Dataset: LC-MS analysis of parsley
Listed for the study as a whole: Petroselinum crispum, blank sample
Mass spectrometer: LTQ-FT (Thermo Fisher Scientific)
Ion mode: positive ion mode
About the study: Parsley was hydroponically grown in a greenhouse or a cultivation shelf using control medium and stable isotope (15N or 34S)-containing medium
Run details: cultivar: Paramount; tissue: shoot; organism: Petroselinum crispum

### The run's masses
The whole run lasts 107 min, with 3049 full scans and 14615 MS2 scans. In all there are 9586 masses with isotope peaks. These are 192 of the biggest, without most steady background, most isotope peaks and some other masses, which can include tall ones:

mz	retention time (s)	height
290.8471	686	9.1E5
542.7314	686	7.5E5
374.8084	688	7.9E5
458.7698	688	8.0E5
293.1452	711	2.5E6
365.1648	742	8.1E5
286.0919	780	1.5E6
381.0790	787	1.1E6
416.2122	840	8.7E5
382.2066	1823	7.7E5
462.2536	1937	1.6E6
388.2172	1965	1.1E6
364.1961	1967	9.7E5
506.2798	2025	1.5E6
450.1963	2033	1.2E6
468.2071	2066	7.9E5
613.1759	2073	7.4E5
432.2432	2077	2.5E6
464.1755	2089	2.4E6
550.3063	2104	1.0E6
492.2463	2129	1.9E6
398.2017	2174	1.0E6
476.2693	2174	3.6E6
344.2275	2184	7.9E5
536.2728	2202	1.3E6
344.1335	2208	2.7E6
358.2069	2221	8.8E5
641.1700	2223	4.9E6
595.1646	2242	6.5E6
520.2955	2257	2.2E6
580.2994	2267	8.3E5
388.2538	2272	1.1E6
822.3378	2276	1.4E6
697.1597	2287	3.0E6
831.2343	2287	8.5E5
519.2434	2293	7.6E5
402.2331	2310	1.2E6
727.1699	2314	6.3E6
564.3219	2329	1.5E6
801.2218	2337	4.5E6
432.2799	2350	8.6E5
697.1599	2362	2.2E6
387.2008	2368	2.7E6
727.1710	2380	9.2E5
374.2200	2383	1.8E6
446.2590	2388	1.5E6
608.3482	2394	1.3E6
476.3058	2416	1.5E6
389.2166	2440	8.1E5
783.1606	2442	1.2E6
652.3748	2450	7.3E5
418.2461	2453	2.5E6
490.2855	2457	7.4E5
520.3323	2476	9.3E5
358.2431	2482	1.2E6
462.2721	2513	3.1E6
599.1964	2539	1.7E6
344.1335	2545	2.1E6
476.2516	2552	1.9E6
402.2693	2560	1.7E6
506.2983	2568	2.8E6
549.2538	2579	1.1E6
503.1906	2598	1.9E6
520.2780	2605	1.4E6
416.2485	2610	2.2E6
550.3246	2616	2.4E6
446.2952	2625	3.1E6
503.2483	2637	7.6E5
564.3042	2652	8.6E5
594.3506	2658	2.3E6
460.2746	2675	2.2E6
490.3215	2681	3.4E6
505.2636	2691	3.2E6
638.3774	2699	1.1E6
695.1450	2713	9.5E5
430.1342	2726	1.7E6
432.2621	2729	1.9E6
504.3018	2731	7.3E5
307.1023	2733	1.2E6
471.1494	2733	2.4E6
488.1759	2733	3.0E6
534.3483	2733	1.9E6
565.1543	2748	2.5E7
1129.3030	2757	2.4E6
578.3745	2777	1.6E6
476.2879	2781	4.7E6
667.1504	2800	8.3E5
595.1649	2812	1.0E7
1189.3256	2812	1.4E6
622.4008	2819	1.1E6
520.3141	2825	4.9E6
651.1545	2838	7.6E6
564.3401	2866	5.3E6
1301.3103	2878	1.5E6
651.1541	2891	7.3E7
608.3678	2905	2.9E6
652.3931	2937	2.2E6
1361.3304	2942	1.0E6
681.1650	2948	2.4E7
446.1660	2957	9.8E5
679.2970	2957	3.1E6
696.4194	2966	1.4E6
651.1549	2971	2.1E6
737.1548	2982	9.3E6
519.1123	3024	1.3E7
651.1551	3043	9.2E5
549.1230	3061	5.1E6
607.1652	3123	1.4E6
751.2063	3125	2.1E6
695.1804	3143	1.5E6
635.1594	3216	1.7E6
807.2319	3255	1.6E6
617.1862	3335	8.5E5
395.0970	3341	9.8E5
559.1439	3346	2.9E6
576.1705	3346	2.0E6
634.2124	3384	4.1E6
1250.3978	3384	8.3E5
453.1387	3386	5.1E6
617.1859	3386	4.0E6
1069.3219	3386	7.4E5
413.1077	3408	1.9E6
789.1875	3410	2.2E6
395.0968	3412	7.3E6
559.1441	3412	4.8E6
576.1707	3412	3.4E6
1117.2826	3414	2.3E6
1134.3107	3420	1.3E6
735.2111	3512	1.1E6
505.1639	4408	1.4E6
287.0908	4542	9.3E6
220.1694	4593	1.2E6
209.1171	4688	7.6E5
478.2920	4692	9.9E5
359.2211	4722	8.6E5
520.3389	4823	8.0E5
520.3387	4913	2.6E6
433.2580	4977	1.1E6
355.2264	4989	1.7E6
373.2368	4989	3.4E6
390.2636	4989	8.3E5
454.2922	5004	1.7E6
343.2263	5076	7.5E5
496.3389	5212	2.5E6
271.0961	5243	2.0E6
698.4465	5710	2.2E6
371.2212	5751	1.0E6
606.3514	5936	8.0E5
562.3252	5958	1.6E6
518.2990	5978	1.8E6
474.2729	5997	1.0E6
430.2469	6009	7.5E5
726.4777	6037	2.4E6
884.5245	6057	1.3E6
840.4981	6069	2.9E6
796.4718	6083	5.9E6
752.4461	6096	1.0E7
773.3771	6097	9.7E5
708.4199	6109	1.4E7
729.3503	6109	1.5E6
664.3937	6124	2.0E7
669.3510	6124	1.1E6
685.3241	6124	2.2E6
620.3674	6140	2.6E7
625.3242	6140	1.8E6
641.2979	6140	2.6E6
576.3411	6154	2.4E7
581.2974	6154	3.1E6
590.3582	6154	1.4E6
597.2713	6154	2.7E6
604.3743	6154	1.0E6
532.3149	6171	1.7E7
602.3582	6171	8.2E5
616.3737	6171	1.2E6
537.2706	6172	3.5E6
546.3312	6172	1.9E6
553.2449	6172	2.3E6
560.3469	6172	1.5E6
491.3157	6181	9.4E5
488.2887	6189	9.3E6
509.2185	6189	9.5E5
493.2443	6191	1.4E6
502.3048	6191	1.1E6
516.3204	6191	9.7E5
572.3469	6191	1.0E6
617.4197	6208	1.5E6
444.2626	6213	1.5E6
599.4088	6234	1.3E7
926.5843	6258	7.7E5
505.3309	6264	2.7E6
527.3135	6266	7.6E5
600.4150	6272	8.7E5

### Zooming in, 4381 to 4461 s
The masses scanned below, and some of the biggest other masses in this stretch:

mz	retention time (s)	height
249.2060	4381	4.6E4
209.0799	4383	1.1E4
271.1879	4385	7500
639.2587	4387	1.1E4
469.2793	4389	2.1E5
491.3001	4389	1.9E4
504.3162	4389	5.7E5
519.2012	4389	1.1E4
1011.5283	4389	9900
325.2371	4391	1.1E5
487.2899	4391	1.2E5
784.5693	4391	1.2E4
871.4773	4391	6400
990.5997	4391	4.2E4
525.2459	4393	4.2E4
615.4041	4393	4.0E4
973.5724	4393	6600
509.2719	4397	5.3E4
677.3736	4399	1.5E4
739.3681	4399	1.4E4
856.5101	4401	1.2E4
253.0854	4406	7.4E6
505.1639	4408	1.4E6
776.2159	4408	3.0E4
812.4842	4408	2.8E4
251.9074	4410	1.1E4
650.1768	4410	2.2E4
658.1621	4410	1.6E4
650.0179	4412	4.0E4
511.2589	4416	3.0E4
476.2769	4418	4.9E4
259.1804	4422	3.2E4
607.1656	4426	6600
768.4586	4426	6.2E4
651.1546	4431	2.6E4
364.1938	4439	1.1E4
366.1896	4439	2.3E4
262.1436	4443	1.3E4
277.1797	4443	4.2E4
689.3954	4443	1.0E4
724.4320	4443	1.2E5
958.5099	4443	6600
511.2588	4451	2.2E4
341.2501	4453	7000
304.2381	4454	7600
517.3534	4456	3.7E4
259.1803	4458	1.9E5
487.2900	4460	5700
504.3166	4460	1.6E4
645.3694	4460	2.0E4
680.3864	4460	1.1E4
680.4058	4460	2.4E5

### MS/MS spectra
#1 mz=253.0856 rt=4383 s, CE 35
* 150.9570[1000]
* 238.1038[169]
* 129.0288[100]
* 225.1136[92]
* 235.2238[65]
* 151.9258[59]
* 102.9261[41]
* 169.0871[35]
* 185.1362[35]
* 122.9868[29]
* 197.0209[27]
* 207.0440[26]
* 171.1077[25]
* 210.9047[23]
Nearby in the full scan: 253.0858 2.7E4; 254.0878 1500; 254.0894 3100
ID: Composition C16H13O3+; not identified further. A better scan would help confirm this. Much of the strong signal is not assigned to this ion.

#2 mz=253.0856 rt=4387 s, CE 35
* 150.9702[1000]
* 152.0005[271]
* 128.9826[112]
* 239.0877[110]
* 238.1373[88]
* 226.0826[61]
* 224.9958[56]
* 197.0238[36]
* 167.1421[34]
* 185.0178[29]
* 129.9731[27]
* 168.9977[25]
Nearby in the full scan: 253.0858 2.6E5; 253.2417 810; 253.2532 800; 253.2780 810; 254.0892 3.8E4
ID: Formula candidates: C8H17N2O5S+ 0.14.

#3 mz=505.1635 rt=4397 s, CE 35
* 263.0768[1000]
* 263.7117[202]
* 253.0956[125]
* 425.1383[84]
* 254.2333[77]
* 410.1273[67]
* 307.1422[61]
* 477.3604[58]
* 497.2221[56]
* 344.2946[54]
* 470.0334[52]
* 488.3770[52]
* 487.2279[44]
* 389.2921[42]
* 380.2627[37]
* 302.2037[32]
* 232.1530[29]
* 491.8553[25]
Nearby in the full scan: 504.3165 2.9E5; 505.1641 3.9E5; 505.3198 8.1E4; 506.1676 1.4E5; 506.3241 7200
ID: Formula candidates: C24H29N2O8S+ 0.09.

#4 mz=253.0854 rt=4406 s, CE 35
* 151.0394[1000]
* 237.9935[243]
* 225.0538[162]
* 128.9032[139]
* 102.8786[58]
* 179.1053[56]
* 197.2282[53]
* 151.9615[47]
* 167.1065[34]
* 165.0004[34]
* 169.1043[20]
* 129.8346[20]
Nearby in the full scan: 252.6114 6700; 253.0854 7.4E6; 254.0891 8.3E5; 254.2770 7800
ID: Ion C16H13O3+, likely [M+H]+ of C16H12O3; structure open. A better scan would help confirm this.
Assigned peaks: m/z 151.0394 C8H7O3+ | m/z 225.0538 C14H9O3+

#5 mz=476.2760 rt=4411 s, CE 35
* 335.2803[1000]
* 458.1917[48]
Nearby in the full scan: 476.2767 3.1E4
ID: Composition C23H43NO7P+; not identified further. A better scan would help confirm this.

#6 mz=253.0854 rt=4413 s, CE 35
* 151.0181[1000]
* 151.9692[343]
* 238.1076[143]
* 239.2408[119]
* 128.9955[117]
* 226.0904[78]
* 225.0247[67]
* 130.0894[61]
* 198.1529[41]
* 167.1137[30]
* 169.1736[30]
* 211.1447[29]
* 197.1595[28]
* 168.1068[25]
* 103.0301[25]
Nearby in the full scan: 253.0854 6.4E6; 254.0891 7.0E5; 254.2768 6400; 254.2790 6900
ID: Ion C16H13O3+, likely [M+H]+ of C16H12O3; structure open. A better scan would help confirm this.

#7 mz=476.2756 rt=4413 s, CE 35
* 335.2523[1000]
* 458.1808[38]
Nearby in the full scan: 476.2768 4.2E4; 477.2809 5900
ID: Composition C23H43NO7P+; not identified further. A better scan would help confirm this.

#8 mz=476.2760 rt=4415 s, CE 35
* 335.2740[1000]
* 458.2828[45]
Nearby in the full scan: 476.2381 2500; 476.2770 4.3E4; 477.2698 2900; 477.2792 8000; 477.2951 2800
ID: Probably LPE 18:3, C23H42NO7P, as [M+H]+. A better scan would help confirm this.

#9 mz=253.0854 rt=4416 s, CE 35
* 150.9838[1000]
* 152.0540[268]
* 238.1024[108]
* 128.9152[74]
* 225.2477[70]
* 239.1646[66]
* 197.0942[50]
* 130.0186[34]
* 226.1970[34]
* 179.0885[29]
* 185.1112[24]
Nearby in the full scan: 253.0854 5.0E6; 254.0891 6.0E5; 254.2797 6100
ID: Composition C16H13O3+; not identified further. A better scan would help confirm this.

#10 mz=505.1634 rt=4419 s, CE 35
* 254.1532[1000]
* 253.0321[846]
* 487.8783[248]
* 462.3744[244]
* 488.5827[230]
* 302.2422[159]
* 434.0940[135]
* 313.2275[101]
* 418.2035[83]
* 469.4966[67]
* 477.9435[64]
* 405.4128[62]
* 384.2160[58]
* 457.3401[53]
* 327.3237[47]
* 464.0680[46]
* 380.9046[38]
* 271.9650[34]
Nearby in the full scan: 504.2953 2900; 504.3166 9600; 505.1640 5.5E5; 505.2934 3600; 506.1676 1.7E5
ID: Formula candidates: C24H29N2O8S+ 0.11.

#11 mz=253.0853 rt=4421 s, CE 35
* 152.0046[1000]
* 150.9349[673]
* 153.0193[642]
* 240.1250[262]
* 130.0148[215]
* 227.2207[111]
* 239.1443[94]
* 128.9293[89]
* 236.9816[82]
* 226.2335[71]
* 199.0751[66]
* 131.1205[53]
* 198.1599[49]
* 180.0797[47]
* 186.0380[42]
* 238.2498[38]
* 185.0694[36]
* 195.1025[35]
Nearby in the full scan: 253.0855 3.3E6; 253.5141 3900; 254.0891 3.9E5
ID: Composition C16H13O3+; not identified further. A better scan would help confirm this. Much of the strong signal is not assigned to this ion.

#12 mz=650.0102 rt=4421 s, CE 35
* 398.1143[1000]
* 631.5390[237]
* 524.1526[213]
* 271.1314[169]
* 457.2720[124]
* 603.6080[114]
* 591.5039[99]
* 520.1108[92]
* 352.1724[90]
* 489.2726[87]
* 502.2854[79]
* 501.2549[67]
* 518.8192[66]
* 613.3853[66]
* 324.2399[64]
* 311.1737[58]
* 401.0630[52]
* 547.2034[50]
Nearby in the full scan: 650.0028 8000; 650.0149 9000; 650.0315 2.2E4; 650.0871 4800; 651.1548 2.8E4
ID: Unassigned. The spectrum may be mixed.

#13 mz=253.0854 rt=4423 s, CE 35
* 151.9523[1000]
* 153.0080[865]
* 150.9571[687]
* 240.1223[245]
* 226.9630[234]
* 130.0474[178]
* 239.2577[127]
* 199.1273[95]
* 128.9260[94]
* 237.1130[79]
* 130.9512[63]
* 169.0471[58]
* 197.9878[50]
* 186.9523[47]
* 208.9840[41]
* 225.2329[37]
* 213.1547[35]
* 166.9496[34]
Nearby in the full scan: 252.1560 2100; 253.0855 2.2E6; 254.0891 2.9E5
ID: Composition C16H13O3+; not identified further. A better scan would help confirm this. Much of the strong signal is not assigned to this ion.

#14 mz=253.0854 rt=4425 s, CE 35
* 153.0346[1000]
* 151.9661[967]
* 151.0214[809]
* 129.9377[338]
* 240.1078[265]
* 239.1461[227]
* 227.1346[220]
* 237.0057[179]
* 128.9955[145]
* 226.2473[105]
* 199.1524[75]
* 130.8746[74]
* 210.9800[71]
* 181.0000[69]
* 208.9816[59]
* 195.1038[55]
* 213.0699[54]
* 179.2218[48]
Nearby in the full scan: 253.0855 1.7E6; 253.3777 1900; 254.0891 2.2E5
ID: Composition C16H13O3+; not identified further. A better scan would help confirm this. Much of the strong signal is not assigned to this ion.

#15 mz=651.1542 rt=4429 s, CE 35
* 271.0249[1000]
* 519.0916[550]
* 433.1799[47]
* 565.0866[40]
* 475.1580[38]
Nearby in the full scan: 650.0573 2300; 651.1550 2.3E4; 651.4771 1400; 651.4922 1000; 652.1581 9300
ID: Formula candidates: C23H32N4O16P+ 0.14.

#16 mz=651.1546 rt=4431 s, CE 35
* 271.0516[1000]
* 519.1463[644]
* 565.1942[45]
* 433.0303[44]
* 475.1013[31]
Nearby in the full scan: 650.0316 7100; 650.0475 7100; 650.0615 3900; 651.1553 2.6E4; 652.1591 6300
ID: Composition C29H31O17+; not identified further. A better scan would help confirm this.

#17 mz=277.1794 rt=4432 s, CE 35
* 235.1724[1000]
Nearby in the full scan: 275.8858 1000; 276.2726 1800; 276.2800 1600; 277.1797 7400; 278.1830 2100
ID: Ion formula probably C17H25O3+. A better scan would help confirm this. Much of the strong signal is not assigned to this ion.

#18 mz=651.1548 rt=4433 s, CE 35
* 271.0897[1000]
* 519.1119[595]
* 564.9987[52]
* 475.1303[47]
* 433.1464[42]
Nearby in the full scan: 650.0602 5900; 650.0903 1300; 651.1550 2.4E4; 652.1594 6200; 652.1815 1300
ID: Composition C29H31O17+; not identified further. A better scan would help confirm this. Much of the strong signal is not assigned to this ion.

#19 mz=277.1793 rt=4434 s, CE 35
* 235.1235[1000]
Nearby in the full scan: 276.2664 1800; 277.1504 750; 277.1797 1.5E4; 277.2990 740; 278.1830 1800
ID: Ion formula probably C17H25O3+. A better scan would help confirm this. Much of the strong signal is not assigned to this ion.

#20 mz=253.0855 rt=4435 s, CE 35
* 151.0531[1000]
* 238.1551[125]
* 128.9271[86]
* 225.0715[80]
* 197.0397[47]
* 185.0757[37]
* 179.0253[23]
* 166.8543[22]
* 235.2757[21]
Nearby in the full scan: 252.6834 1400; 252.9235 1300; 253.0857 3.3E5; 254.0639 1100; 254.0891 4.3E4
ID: Formula candidates: C8H17N2O5S+ 0.08.

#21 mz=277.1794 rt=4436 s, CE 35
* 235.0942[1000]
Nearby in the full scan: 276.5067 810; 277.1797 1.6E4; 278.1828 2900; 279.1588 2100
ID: Ion formula probably C17H25O3+. A better scan would help confirm this. Much of the strong signal is not assigned to this ion.

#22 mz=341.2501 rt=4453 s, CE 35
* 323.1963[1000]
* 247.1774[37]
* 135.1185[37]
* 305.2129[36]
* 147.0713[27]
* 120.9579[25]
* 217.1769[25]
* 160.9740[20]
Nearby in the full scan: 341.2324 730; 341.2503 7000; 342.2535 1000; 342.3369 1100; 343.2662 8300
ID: Ion formula probably C20H37O2S+. A better scan would help confirm this. Much of the strong signal is not assigned to this ion.

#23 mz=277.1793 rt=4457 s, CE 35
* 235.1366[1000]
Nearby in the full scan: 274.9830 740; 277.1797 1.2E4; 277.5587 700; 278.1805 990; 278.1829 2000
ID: Composition C17H25O3+; not identified further. A better scan would help confirm this. Much of the strong signal is not assigned to this ion.

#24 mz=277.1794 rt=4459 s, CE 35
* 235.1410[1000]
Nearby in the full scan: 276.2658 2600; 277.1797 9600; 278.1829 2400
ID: Composition C17H25O3+; not identified further. A better scan would help confirm this. Much of the strong signal is not assigned to this ion.

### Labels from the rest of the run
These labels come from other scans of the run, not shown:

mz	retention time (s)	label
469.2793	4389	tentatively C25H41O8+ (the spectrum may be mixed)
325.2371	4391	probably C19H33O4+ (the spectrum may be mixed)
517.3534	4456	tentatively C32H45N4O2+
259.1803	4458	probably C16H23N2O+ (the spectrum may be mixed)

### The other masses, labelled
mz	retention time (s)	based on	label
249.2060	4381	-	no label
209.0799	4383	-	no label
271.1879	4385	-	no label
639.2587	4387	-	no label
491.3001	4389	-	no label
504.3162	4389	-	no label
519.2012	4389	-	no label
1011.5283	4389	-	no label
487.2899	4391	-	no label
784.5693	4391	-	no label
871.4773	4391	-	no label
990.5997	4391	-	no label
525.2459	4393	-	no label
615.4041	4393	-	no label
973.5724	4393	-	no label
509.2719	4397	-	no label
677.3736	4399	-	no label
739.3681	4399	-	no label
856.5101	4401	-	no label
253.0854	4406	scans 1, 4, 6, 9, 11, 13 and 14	probably C16H12O3 [M+H]+
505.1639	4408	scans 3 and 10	no label
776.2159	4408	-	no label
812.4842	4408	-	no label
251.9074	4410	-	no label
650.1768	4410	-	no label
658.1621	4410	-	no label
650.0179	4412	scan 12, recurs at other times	no label (perhaps background, or a peak's tail)
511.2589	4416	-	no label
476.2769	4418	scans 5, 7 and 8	likely LPE 18:3, C23H42NO7P [M+H]+
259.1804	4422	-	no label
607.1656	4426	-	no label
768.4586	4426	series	probably a PEG-type polymer or detergent, in a series with steps of C2H4O
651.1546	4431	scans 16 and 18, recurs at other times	probably C29H31O17+ (perhaps background, or a peak's tail)
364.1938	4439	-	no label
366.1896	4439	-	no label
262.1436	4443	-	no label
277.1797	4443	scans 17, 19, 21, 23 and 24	tentatively C17H25O3+ (the spectrum may be mixed)
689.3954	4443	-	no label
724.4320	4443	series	probably a PEG-type polymer or detergent, in a series with steps of C2H4O
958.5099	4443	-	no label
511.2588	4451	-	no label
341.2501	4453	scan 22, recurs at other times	tentatively C20H37O2S+ (the spectrum may be mixed) (perhaps background, or a peak's tail)
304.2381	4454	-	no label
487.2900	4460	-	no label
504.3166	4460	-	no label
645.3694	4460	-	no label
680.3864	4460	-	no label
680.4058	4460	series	probably a PEG-type polymer or detergent, in a series with steps of C2H4O